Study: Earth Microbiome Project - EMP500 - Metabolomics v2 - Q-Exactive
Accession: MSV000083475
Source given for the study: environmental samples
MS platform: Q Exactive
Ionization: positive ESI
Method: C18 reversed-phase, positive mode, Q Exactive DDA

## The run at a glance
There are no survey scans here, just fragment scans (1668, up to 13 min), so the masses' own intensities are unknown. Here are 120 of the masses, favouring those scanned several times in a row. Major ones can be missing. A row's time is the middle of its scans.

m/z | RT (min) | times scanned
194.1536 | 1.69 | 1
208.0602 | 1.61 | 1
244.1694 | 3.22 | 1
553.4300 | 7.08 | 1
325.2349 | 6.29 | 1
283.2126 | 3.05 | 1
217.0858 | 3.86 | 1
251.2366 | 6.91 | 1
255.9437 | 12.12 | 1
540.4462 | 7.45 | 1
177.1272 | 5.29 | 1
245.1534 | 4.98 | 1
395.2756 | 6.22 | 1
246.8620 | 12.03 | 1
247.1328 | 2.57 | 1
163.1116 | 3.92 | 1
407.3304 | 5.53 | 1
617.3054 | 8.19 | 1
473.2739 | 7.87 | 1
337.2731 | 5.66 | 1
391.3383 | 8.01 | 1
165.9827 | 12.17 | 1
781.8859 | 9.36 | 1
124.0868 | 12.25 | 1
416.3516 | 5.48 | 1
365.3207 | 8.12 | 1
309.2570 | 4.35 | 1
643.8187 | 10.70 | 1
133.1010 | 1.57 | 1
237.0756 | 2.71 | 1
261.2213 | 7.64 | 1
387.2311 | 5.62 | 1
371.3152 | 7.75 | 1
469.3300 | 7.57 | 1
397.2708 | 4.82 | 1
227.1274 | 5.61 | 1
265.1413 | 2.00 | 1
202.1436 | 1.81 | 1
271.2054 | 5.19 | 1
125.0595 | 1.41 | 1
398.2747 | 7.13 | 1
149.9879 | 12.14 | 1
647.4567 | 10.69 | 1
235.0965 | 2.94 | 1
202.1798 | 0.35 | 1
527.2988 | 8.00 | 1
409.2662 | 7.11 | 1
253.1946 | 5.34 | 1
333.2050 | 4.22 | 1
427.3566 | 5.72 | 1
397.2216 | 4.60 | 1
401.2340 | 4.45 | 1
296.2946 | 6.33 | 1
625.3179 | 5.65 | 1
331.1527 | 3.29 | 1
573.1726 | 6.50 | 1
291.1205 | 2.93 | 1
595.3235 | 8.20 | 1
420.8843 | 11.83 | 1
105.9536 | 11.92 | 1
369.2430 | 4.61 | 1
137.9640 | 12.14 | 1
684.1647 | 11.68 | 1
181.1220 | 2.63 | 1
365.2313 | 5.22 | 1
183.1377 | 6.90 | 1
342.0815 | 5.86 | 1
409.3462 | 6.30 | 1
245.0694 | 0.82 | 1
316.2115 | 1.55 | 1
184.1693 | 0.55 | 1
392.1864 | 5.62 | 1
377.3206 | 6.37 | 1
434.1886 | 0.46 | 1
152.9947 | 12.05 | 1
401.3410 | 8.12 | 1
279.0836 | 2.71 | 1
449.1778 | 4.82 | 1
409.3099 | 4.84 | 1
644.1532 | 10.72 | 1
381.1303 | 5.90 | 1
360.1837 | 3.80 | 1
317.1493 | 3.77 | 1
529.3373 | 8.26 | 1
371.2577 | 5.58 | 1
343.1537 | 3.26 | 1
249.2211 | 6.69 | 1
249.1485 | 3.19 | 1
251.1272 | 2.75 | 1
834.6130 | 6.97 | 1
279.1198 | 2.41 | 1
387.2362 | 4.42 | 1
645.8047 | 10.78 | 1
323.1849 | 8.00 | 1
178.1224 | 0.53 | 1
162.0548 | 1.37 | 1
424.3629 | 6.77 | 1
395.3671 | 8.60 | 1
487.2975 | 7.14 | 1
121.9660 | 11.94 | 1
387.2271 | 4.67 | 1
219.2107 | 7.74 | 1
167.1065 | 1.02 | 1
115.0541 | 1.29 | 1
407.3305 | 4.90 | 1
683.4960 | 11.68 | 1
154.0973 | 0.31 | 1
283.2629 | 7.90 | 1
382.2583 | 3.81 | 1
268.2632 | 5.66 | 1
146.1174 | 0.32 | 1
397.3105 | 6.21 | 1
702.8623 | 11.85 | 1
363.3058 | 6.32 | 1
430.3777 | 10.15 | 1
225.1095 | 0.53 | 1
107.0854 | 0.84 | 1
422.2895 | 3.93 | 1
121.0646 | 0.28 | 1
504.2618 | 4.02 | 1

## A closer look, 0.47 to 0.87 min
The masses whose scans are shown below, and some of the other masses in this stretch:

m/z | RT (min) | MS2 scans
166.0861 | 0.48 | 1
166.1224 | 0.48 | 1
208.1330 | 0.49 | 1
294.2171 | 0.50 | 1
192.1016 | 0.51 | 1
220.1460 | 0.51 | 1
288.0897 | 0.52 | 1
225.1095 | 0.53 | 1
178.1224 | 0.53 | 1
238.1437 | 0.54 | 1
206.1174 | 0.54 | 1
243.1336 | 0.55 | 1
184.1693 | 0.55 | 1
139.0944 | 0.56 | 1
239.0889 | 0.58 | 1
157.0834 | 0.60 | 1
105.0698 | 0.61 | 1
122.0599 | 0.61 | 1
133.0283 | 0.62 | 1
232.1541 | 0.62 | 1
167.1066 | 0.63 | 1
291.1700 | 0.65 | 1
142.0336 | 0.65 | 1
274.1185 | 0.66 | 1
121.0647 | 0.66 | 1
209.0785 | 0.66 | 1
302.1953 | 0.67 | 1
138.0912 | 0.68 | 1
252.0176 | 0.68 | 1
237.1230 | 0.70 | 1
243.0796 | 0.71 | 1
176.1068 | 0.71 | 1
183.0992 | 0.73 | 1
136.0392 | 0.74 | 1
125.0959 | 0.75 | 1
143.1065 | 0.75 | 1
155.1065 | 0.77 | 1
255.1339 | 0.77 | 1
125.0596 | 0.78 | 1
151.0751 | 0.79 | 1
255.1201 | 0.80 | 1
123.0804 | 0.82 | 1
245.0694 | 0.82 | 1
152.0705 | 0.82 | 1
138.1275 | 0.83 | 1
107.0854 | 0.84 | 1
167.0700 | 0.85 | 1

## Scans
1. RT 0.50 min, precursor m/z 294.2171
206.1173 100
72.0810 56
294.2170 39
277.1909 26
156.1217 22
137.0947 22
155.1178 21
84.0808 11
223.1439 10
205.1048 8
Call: The ion is C16H28N3O2+. (p = 1.00).
Annotated peaks:
  72.0810: C4H10N+
  84.0808: C5H10N+
  137.0947: C7H11N3+•
  155.1178: C8H15N2O+
  206.1173: C12H16NO2+ (loss of C4H12N2)
  223.1439: C12H19N2O2+ (loss of C4H9N)
  277.1909: C16H25N2O2+ (loss of NH3)
  294.2170: C16H28N3O2+ (precursor)

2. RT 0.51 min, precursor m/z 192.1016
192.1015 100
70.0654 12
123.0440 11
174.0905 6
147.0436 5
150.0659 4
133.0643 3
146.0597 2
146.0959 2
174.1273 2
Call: The ion is C11H14NO2+. (p = 0.95).
Annotated peaks:
  70.0654: C4H8N+
  123.0440: C7H7O2+ (loss of C4H7N)
  133.0643: C9H9O+ (loss of C2H5NO)
  146.0597: C9H8NO+ (loss of C2H6O)
  146.0959: C10H12N+ (loss of CH2O2)
  147.0436: C9H7O2+ (loss of C2H7N)
  174.0905: C11H12NO+ (loss of H2O)
  192.1015: C11H14NO2+ (precursor)

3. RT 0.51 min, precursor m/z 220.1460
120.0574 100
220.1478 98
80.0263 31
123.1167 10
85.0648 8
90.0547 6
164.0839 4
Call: Low-mass fragments fit 123.1167 C9H15+, 85.0648 C5H9O+. No formula scored well. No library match.

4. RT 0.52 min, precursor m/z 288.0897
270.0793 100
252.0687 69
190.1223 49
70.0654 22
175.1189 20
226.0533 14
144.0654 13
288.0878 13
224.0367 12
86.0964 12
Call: Ion C12H18NO5S+, likely [M+H]+ of C12H17NO5S; structure open. (p = 0.90).
Annotated peaks:
  70.0654: C4H8N+
  86.0964: C5H12N+
  144.0654: C6H10NO3+
  190.1223: C12H16NO+ (loss of H2O4S)
  224.0367: C10H10NO3S+
  226.0533: C10H12NO3S+ (loss of C2H6O2)
  252.0687: C12H14NO3S+ (loss of 2 H2O)
  270.0793: C12H16NO4S+ (loss of H2O)
  288.0878: C12H18NO5S+ (precursor)
Possible structures for C12H17NO5S [M+H]+ (probability):
  O=C(O)CCCCCNc1ccc(S(=O)(=O)O)cc1 (in silico): 0.14
  none of these: 0.86

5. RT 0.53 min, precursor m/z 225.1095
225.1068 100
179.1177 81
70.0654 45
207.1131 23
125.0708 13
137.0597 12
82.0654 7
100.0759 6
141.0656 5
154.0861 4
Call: Low-mass fragments fit 100.0759 C5H10NO+, 82.0654 C5H8N+, 70.0654 C4H8N+. No formula scored well. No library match.

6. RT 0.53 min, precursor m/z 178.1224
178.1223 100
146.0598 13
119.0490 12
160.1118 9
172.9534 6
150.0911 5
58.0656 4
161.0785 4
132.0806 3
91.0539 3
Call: The ion is C11H16NO+. (p = 0.99).
Annotated peaks:
  58.0656: C3H8N+
  91.0539: C7H7+ (loss of C4H9NO)
  119.0490: C8H7O+ (loss of C3H9N)
  132.0806: C9H10N+ (loss of C2H6O)
  150.0911: C9H12NO+ (loss of C2H4)
  160.1118: C11H14N+ (loss of H2O)
  178.1223: C11H16NO+ (precursor)

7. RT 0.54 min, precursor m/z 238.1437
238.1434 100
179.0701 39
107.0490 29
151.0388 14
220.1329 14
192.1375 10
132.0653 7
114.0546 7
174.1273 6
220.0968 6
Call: Ion C13H20NO3+, likely [M+H]+ of C13H19NO3; structure open. (p = 0.94).
Annotated peaks:
  107.0490: C7H7O+
  114.0546: C5H8NO2+
  132.0653: C5H10NO3+
  151.0388: C8H7O3+ (loss of C5H13N)
  174.1273: C12H16N+ (loss of CH2O2 + H2O)
  179.0701: C10H11O3+ (loss of C3H9N)
  192.1375: C12H18NO+ (loss of CH2O2)
  220.1329: C13H18NO2+ (loss of H2O)
  238.1434: C13H20NO3+ (precursor)

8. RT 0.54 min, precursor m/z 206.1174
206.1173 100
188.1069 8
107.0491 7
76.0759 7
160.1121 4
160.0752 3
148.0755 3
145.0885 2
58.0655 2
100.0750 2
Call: The ion is C12H16NO2+. (p = 0.96).
Annotated peaks:
  58.0655: C3H8N+
  76.0759: C3H10NO+
  100.0750: C5H10NO+
  107.0491: C7H7O+ (loss of C5H9NO)
  145.0885: C10H11N+•
  148.0755: C9H10NO+ (loss of C3H6O)
  160.0752: C10H10NO+ (loss of C2H6O)
  160.1121: C11H14N+ (loss of CH2O2)
  188.1069: C12H14NO+ (loss of H2O)
  206.1173: C12H16NO2+ (precursor)

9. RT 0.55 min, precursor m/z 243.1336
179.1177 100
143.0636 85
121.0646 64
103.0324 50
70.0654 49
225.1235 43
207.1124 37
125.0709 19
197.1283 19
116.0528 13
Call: Ion C11H19N2O4+, likely [M+H]+ of C11H18N2O4; structure open. (p = 0.89).
Annotated peaks:
  70.0654: C4H8N+
  121.0646: C8H9O+
  125.0709: C6H9N2O+
  179.1177: C10H15N2O+ (loss of CH2O2 + H2O)
  197.1283: C10H17N2O2+ (loss of CH2O2)
  207.1124: C11H15N2O2+ (loss of 2 H2O)
  225.1235: C11H17N2O3+ (loss of H2O)

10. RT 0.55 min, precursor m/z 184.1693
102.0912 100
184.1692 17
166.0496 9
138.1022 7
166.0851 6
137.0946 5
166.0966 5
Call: The ion is C11H22NO+. This scan alone may not settle the call. (p = 0.97).
Annotated peaks:
  102.0912: C5H12NO+ (loss of C6H10)
  184.1692: C11H22NO+ (precursor)
Possible structures for C11H23NO2 [M+H-H2O]+ (probability):
  4-Hydroxy-1-(2-hydroxyethyl)-2,2,6,6-tetramethylpiperidine, CC1(C)CC(O)CC(C)(C)N1CCO: 0.12
  none of these: 0.88

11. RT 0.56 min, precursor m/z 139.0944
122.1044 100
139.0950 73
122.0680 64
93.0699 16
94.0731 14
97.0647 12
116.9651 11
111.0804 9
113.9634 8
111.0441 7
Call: Ion formula probably C8H12NO+. What was isolated is the M+1 isotope of that ion.

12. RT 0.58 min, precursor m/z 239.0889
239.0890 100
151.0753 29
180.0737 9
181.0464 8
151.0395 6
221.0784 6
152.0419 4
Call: Ion formula probably C10H16NaO5+. (p = 0.77).
Annotated peaks:
  151.0395: C8H7O3+
  151.0753: C9H11O2+
  181.0464: C7H10NaO4+ (loss of C3H6O)
  221.0784: C10H14NaO4+ (loss of H2O)
  239.0890: C10H16NaO5+ (precursor)
Possible structures for C10H16O5 [M+Na]+ (probability):
  COC(=O)CCC1OC(C)(C)OCC1=O: 0.14
  dimethyl 2-hydroxy-2-(2-methylbut-2-enyl)propanedioate, CC=C(C)CC(O)(C(=O)OC)C(=O)OC: 0.04
  dimethyl 2-hydroxy-2-(3-methylbut-2-enyl)propanedioate, COC(=O)C(O)(CC=C(C)C)C(=O)OC: 0.04
  none of these: 0.78

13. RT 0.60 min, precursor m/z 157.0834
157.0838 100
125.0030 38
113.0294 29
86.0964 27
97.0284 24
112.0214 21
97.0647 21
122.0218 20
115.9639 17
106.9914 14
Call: Low-mass fragments fit 97.0284 C5H5O2+. No formula scored well. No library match.

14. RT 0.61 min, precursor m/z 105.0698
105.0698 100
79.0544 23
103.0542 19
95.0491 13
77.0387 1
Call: The ion is C8H9+.

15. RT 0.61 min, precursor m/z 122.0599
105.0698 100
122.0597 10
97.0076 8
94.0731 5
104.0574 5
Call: The ion is C7H8NO+. Possibly formed in the source. Some main peaks are unassigned, so the spectrum may be mixed.

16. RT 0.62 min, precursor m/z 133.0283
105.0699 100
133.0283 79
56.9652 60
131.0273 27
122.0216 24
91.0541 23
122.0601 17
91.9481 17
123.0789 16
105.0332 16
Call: Ion formula probably C8H5O2+. Possibly formed in the source.

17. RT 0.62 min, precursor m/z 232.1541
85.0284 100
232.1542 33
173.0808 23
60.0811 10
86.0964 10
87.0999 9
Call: Fragments are those of a acylcarnitine. Mass fits CAR 4:0, C11H21NO4, as [M+H]+.
Annotated peaks:
  60.0811: C3H10N+
  85.0284: C4H5O2+
  86.0964: C5H12N+
  173.0808: C8H13O4+ (loss of C3H9N)
  232.1542: C11H22NO4+ (precursor)

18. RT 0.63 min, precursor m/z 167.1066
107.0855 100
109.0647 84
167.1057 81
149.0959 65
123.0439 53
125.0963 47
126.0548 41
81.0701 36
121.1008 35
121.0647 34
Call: Neutral losses: H2O to 149.0959, C2H2O to 125.0963, C2H6O to 121.0647, C2H4O2 to 107.0855. Low-mass fragments fit 149.0959 C10H13O+, 125.0963 C8H13O+, 123.0439 C7H7O2+, 121.0647 C8H9O+, 109.0647 C7H9O+, 107.0855 C8H11+, 81.0701 C6H9+. No formula scored well. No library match.

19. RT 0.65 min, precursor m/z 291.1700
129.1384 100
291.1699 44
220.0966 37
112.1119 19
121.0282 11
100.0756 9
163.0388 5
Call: Ion C16H23N2O3+, likely [M+H]+ of C16H22N2O3; structure open. (p = 0.99).
Annotated peaks:
  100.0756: C5H10NO+
  112.1119: C7H14N+
  121.0282: C7H5O2+
  129.1384: C7H17N2+
  163.0388: C9H7O3+
  220.0966: C12H14NO3+ (loss of C4H9N)
  291.1699: C16H23N2O3+ (precursor)

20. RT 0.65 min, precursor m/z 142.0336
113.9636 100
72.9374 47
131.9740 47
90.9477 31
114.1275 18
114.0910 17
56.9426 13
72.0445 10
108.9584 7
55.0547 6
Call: Low-mass fragments fit 72.0445 C3H6NO+. No formula scored well. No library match.

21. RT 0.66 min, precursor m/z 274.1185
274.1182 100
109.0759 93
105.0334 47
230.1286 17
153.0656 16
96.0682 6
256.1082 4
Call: Ion C14H16N3O3+, likely [M+H]+ of C14H15N3O3; structure open. (p = 0.95). Class: Benzene and substituted derivatives.
Annotated peaks:
  105.0334: C7H5O+
  109.0759: C6H9N2+
  153.0656: C7H9N2O2+
  230.1286: C13H16N3O+ (loss of CO2)
  256.1082: C14H14N3O2+ (loss of H2O)
  274.1182: C14H16N3O3+ (precursor)
Possible structures for C14H15N3O3 [M+H]+ (probability):
  Cn1cncc1CC(NC(=O)c1ccccc1)C(=O)O (in silico): 0.20
  none of these: 0.80

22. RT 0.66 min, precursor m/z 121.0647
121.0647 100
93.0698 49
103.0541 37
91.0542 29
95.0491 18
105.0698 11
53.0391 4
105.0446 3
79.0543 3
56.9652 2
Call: The ion is C8H9O+. (p = 1.00). Class: Benzene and substituted derivatives.
Annotated peaks:
  53.0391: C4H5+ (loss of C4H4O)
  79.0543: C6H7+ (loss of C2H2O)
  91.0542: C7H7+ (loss of CH2O)
  93.0698: C7H9+ (loss of CO)
  95.0491: C6H7O+ (loss of C2H2)
  103.0541: C8H7+ (loss of H2O)
  121.0647: C8H9O+ (precursor)

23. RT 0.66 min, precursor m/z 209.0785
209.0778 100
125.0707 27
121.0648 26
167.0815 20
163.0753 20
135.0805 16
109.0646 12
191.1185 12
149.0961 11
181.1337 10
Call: Low-mass fragments fit 167.0815 C8H11N2O2+, 109.0646 C7H9O+. No formula scored well. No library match.

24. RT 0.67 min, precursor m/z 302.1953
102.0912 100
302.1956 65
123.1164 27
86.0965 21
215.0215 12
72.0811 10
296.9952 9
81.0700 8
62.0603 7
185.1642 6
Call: [M+H]+ of C15H27NO5; best candidate, uncertain: CC1(C)CC(OC(=O)CCC(=O)O)CC(C)(C)N1CCO. (p = 0.60).
Annotated peaks:
  62.0603: C2H8NO+
  72.0811: C4H10N+
  81.0700: C6H9+
  86.0965: C5H12N+
  102.0912: C5H12NO+
  123.1164: C9H15+
  302.1956: C15H28NO5+ (precursor)
Possible structures for C15H27NO5 [M+H]+ (probability):
  CC1(C)CC(OC(=O)CCC(=O)O)CC(C)(C)N1CCO: 0.60
  CC1(C)CC(O)CC(C)(C)N1CCOC(=O)CCC(=O)O: 0.05
  CCON1C(C)(C)CC(OC(=O)CCC(=O)O)CC1(C)C: 0.04
  CC(O)N1C(C)(C)CC(OC(=O)CCC(=O)O)CC1(C)C: 0.03
  none of these: 0.28

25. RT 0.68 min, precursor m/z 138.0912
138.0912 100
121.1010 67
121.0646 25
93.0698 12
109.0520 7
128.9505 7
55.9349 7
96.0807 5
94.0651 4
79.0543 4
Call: The ion is C8H12NO+.

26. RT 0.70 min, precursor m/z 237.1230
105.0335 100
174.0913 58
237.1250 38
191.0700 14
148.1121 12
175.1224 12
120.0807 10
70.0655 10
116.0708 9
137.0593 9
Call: [M+H]+ of C12H16N2O3; best candidate, uncertain: n5-benzoylornithine, NC(CCCNC(=O)c1ccccc1)C(=O)O. (p = 0.63). Class: Carboxylic acids and derivatives.
Annotated peaks:
  70.0655: C4H8N+
  105.0335: C7H5O+
  116.0708: C5H10NO2+
  120.0807: C8H10N+
  137.0593: C8H9O2+
  148.1121: C10H14N+ (loss of C2H3NO3)
  174.0913: C11H12NO+ (loss of CH5NO2)
  175.1224: C11H15N2+ (loss of CH2O3)
  191.0700: C11H11O3+ (loss of CH6N2)
  237.1250: C12H17N2O3+ (precursor)
Possible structures for C12H16N2O3 [M+H]+ (probability):
  n5-benzoylornithine, NC(CCCNC(=O)c1ccccc1)C(=O)O: 0.63
  5-amino-2-benzamidopentanoic acid, NCCCC(NC(=O)c1ccccc1)C(=O)O: 0.07
  none of these: 0.30

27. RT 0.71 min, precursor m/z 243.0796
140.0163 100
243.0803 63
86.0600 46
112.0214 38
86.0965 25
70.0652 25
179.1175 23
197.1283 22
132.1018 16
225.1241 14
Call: Ion C10H15N2O3S+, likely [M+H]+ of C10H14N2O3S; structure open. (p = 0.75).
Annotated peaks:
  70.0652: C4H8N+
  86.0600: C4H8NO+
  86.0965: C5H12N+
  112.0214: C5H6NS+
  140.0163: C6H6NOS+
  179.1175: C10H15N2O+ (loss of O2S)
  243.0803: C10H15N2O3S+ (precursor)

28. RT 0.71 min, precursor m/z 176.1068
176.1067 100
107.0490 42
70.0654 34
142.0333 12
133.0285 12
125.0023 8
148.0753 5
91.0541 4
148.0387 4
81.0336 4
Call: Ion C11H14NO+, likely [M+H]+ of C11H13NO; structure open. (p = 0.95).
Annotated peaks:
  70.0654: C4H8N+
  81.0336: C5H5O+ (loss of C6H9N)
  91.0541: C7H7+ (loss of C4H7NO)
  107.0490: C7H7O+ (loss of C4H7N)
  148.0753: C9H10NO+ (loss of C2H4)
  176.1067: C11H14NO+ (precursor)

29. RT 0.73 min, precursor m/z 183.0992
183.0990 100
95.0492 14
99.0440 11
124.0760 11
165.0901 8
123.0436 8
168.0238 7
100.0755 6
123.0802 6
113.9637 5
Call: Ion formula probably C6H11N6O+.

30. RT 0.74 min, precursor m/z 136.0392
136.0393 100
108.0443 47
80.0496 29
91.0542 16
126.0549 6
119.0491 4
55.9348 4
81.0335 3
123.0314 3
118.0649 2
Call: [M+H-H2O]+ of C7H7NO3, probably 5-Aminosalicylic acid, Nc1ccc(O)c(C(=O)O)c1. (p = 0.89). Class: Benzene and substituted derivatives.
Annotated peaks:
  80.0496: C5H6N+ (loss of C2O2)
  81.0335: C5H5O+ (loss of C2HNO)
  108.0443: C6H6NO+ (loss of CO)
  136.0393: C7H6NO2+ (precursor)
Possible structures for C7H7NO3 [M+H-H2O]+ (probability):
  5-Aminosalicylic acid, Nc1ccc(O)c(C(=O)O)c1: 0.89
  none of these: 0.11

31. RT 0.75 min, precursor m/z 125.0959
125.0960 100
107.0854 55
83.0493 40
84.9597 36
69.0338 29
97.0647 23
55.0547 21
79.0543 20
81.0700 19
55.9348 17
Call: Ion C8H13O+, likely [M+H]+ of C8H12O; structure open. (p = 0.78).
Annotated peaks:
  55.0547: C4H7+ (loss of C4H6O)
  69.0338: C4H5O+ (loss of C4H8)
  79.0543: C6H7+ (loss of C2H6O)
  81.0700: C6H9+ (loss of C2H4O)
  83.0493: C5H7O+ (loss of C3H6)
  97.0647: C6H9O+ (loss of C2H4)
  107.0854: C8H11+ (loss of H2O)
  125.0960: C8H13O+ (precursor)

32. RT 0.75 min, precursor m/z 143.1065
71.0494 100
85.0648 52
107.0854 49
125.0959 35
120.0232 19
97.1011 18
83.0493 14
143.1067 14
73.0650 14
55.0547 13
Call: The ion is C8H15O2+. (p = 1.00).
Annotated peaks:
  55.0547: C4H7+ (loss of C4H8O2)
  71.0494: C4H7O+ (loss of C4H8O)
  73.0650: C4H9O+ (loss of C4H6O)
  83.0493: C5H7O+ (loss of C3H8O)
  85.0648: C5H9O+ (loss of C3H6O)
  97.1011: C7H13+ (loss of CH2O2)
  107.0854: C8H11+ (loss of 2 H2O)
  125.0959: C8H13O+ (loss of H2O)
  143.1067: C8H15O2+ (precursor)

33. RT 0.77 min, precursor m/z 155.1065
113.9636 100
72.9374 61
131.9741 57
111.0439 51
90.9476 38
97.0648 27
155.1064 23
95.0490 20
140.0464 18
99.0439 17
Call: Ion C9H15O2+, likely [M+H]+ of C9H14O2; structure open. Some main peaks are unassigned, so the spectrum may be mixed.

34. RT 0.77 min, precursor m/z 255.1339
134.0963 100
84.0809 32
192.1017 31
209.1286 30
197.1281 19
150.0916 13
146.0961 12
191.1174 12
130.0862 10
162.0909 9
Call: Ion C12H19N2O4+, likely [M+H]+ of C12H18N2O4; structure open. (p = 0.98).
Annotated peaks:
  84.0809: C5H10N+
  130.0862: C6H12NO2+
  134.0963: C9H12N+
  146.0961: C10H12N+
  150.0916: C9H12NO+
  162.0909: C10H12NO+ (loss of C2H7NO3)
  191.1174: C11H15N2O+ (loss of CH2O2 + H2O)
  192.1017: C11H14NO2+ (loss of CH5NO2)
  197.1281: C10H17N2O2+ (loss of C2H2O2)
  209.1286: C11H17N2O2+ (loss of CH2O2)
Possible structures for C12H18N2O4 [M+H]+ (probability):
  pyrraline, NC(CCCCn1c(C=O)ccc1CO)C(=O)O: 0.09
  NC(CCCCn1cccc1C(=O)CO)C(=O)O (in silico): 0.05
  none of these: 0.86

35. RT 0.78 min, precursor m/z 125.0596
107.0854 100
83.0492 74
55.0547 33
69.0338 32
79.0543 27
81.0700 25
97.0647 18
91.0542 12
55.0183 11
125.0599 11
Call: Ion C7H9O2+, likely [M+H]+ of C7H8O2; structure open. (p = 0.75).
Annotated peaks:
  55.0183: C3H3O+ (loss of C4H6O)
  55.0547: C4H7+ (loss of C3H2O2)
  69.0338: C4H5O+ (loss of C3H4O)
  79.0543: C6H7+ (loss of CH2O2)
  81.0700: C6H9+ (loss of CO2)
  83.0492: C5H7O+ (loss of C2H2O)
  97.0647: C6H9O+ (loss of CO)
  125.0599: C7H9O2+ (precursor)

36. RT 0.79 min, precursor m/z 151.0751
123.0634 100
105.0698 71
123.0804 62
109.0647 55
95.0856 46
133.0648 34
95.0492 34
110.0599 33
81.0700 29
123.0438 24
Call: Ion C9H11O2+, likely [M+H]+ of C9H10O2; structure open. (p = 0.76).
Annotated peaks:
  81.0700: C6H9+ (loss of C3H2O2)
  95.0492: C6H7O+ (loss of C3H4O)
  95.0856: C7H11+ (loss of C2O2)
  105.0698: C8H9+ (loss of CH2O2)
  109.0647: C7H9O+ (loss of C2H2O)
  123.0438: C7H7O2+ (loss of C2H4)
  123.0804: C8H11O+ (loss of CO)
  133.0648: C9H9O+ (loss of H2O)

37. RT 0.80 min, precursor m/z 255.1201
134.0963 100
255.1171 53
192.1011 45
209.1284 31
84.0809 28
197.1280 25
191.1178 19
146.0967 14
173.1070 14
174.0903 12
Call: Low-mass fragments fit 173.1070 C11H13N2+, 146.0967 C10H12N+, 134.0963 C9H12N+, 84.0809 C5H10N+. No formula scored well. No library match.

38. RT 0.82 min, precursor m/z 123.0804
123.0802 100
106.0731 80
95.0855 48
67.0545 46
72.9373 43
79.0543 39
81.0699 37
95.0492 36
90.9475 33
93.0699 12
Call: The ion is C8H11O+. (p = 1.00).
Annotated peaks:
  67.0545: C5H7+ (loss of C3H4O)
  79.0543: C6H7+ (loss of C2H4O)
  81.0699: C6H9+ (loss of C2H2O)
  93.0699: C7H9+ (loss of CH2O)
  95.0492: C6H7O+ (loss of C2H4)
  95.0855: C7H11+ (loss of CO)
  123.0802: C8H11O+ (precursor)

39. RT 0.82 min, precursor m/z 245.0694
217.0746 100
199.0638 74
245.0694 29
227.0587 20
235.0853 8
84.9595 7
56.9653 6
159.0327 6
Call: Reads as metal adduct ion. (p = 0.85)

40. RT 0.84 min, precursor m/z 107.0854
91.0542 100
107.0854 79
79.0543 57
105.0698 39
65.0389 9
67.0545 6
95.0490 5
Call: The ion is C8H11+. (p = 1.00).
Annotated peaks:
  65.0389: C5H5+ (loss of C3H6)
  67.0545: C5H7+ (loss of C3H4)
  79.0543: C6H7+ (loss of C2H4)
  91.0542: C7H7+ (loss of CH4)
  107.0854: C8H11+ (precursor)

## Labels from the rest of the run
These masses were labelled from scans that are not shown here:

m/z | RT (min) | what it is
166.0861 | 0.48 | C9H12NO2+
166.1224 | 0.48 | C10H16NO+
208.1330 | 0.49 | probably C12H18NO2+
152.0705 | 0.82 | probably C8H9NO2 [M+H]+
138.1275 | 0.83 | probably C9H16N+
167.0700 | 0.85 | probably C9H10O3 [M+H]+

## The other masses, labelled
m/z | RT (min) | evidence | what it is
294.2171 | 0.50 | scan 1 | C16H28N3O2+
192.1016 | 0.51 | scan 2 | C11H14NO2+
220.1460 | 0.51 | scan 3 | unknown
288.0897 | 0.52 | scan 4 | probably C12H17NO5S [M+H]+
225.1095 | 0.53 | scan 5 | unknown
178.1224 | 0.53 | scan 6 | C11H16NO+
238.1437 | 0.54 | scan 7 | probably C13H19NO3 [M+H]+
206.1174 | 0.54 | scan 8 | C12H16NO2+
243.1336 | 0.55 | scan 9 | probably C11H18N2O4 [M+H]+
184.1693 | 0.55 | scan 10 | probably C11H22NO+
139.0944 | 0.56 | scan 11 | perhaps an isotope peak of C8H12NO+
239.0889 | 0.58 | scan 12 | tentatively C10H16NaO5+
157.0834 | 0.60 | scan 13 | unknown
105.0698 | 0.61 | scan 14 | probably C8H9+
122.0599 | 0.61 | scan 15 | probably C7H8NO+ (the spectrum may be mixed)
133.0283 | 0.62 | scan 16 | tentatively C8H5O2+
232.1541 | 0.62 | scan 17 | CAR 4:0, C11H21NO4 [M+H]+
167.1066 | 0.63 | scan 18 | unknown
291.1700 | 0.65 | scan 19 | probably C16H22N2O3 [M+H]+
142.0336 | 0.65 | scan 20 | unknown
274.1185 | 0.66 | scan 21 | probably C14H15N3O3 [M+H]+
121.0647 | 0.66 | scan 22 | C8H9O+
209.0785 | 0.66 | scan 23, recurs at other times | unknown (perhaps background, or a peak's tail)
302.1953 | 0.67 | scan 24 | tentatively CC1(C)CC(OC(=O)CCC(=O)O)CC(C)(C)N1CCO, C15H27NO5 [M+H]+, usually a lab contaminant
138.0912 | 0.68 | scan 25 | probably C8H12NO+
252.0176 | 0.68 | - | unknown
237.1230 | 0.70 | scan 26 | tentatively n5-benzoylornithine, C12H16N2O3 [M+H]+
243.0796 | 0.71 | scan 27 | probably C10H14N2O3S [M+H]+
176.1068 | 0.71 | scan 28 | probably C11H13NO [M+H]+
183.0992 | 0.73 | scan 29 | tentatively C6H11N6O+
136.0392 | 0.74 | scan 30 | likely 5-Aminosalicylic acid, C7H7NO3 [M+H-H2O]+
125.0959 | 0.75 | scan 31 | probably C8H12O [M+H]+
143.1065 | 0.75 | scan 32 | C8H15O2+
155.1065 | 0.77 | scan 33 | probably C9H14O2 [M+H]+ (the spectrum may be mixed)
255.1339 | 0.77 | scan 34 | probably C12H18N2O4 [M+H]+
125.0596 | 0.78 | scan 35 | probably C7H8O2 [M+H]+
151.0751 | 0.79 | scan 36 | probably C9H10O2 [M+H]+
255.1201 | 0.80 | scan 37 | unknown
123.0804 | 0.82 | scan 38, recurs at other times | C8H11O+ (perhaps background, or a peak's tail)
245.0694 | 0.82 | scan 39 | probably a metal adduct ion
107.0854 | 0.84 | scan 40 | C8H11+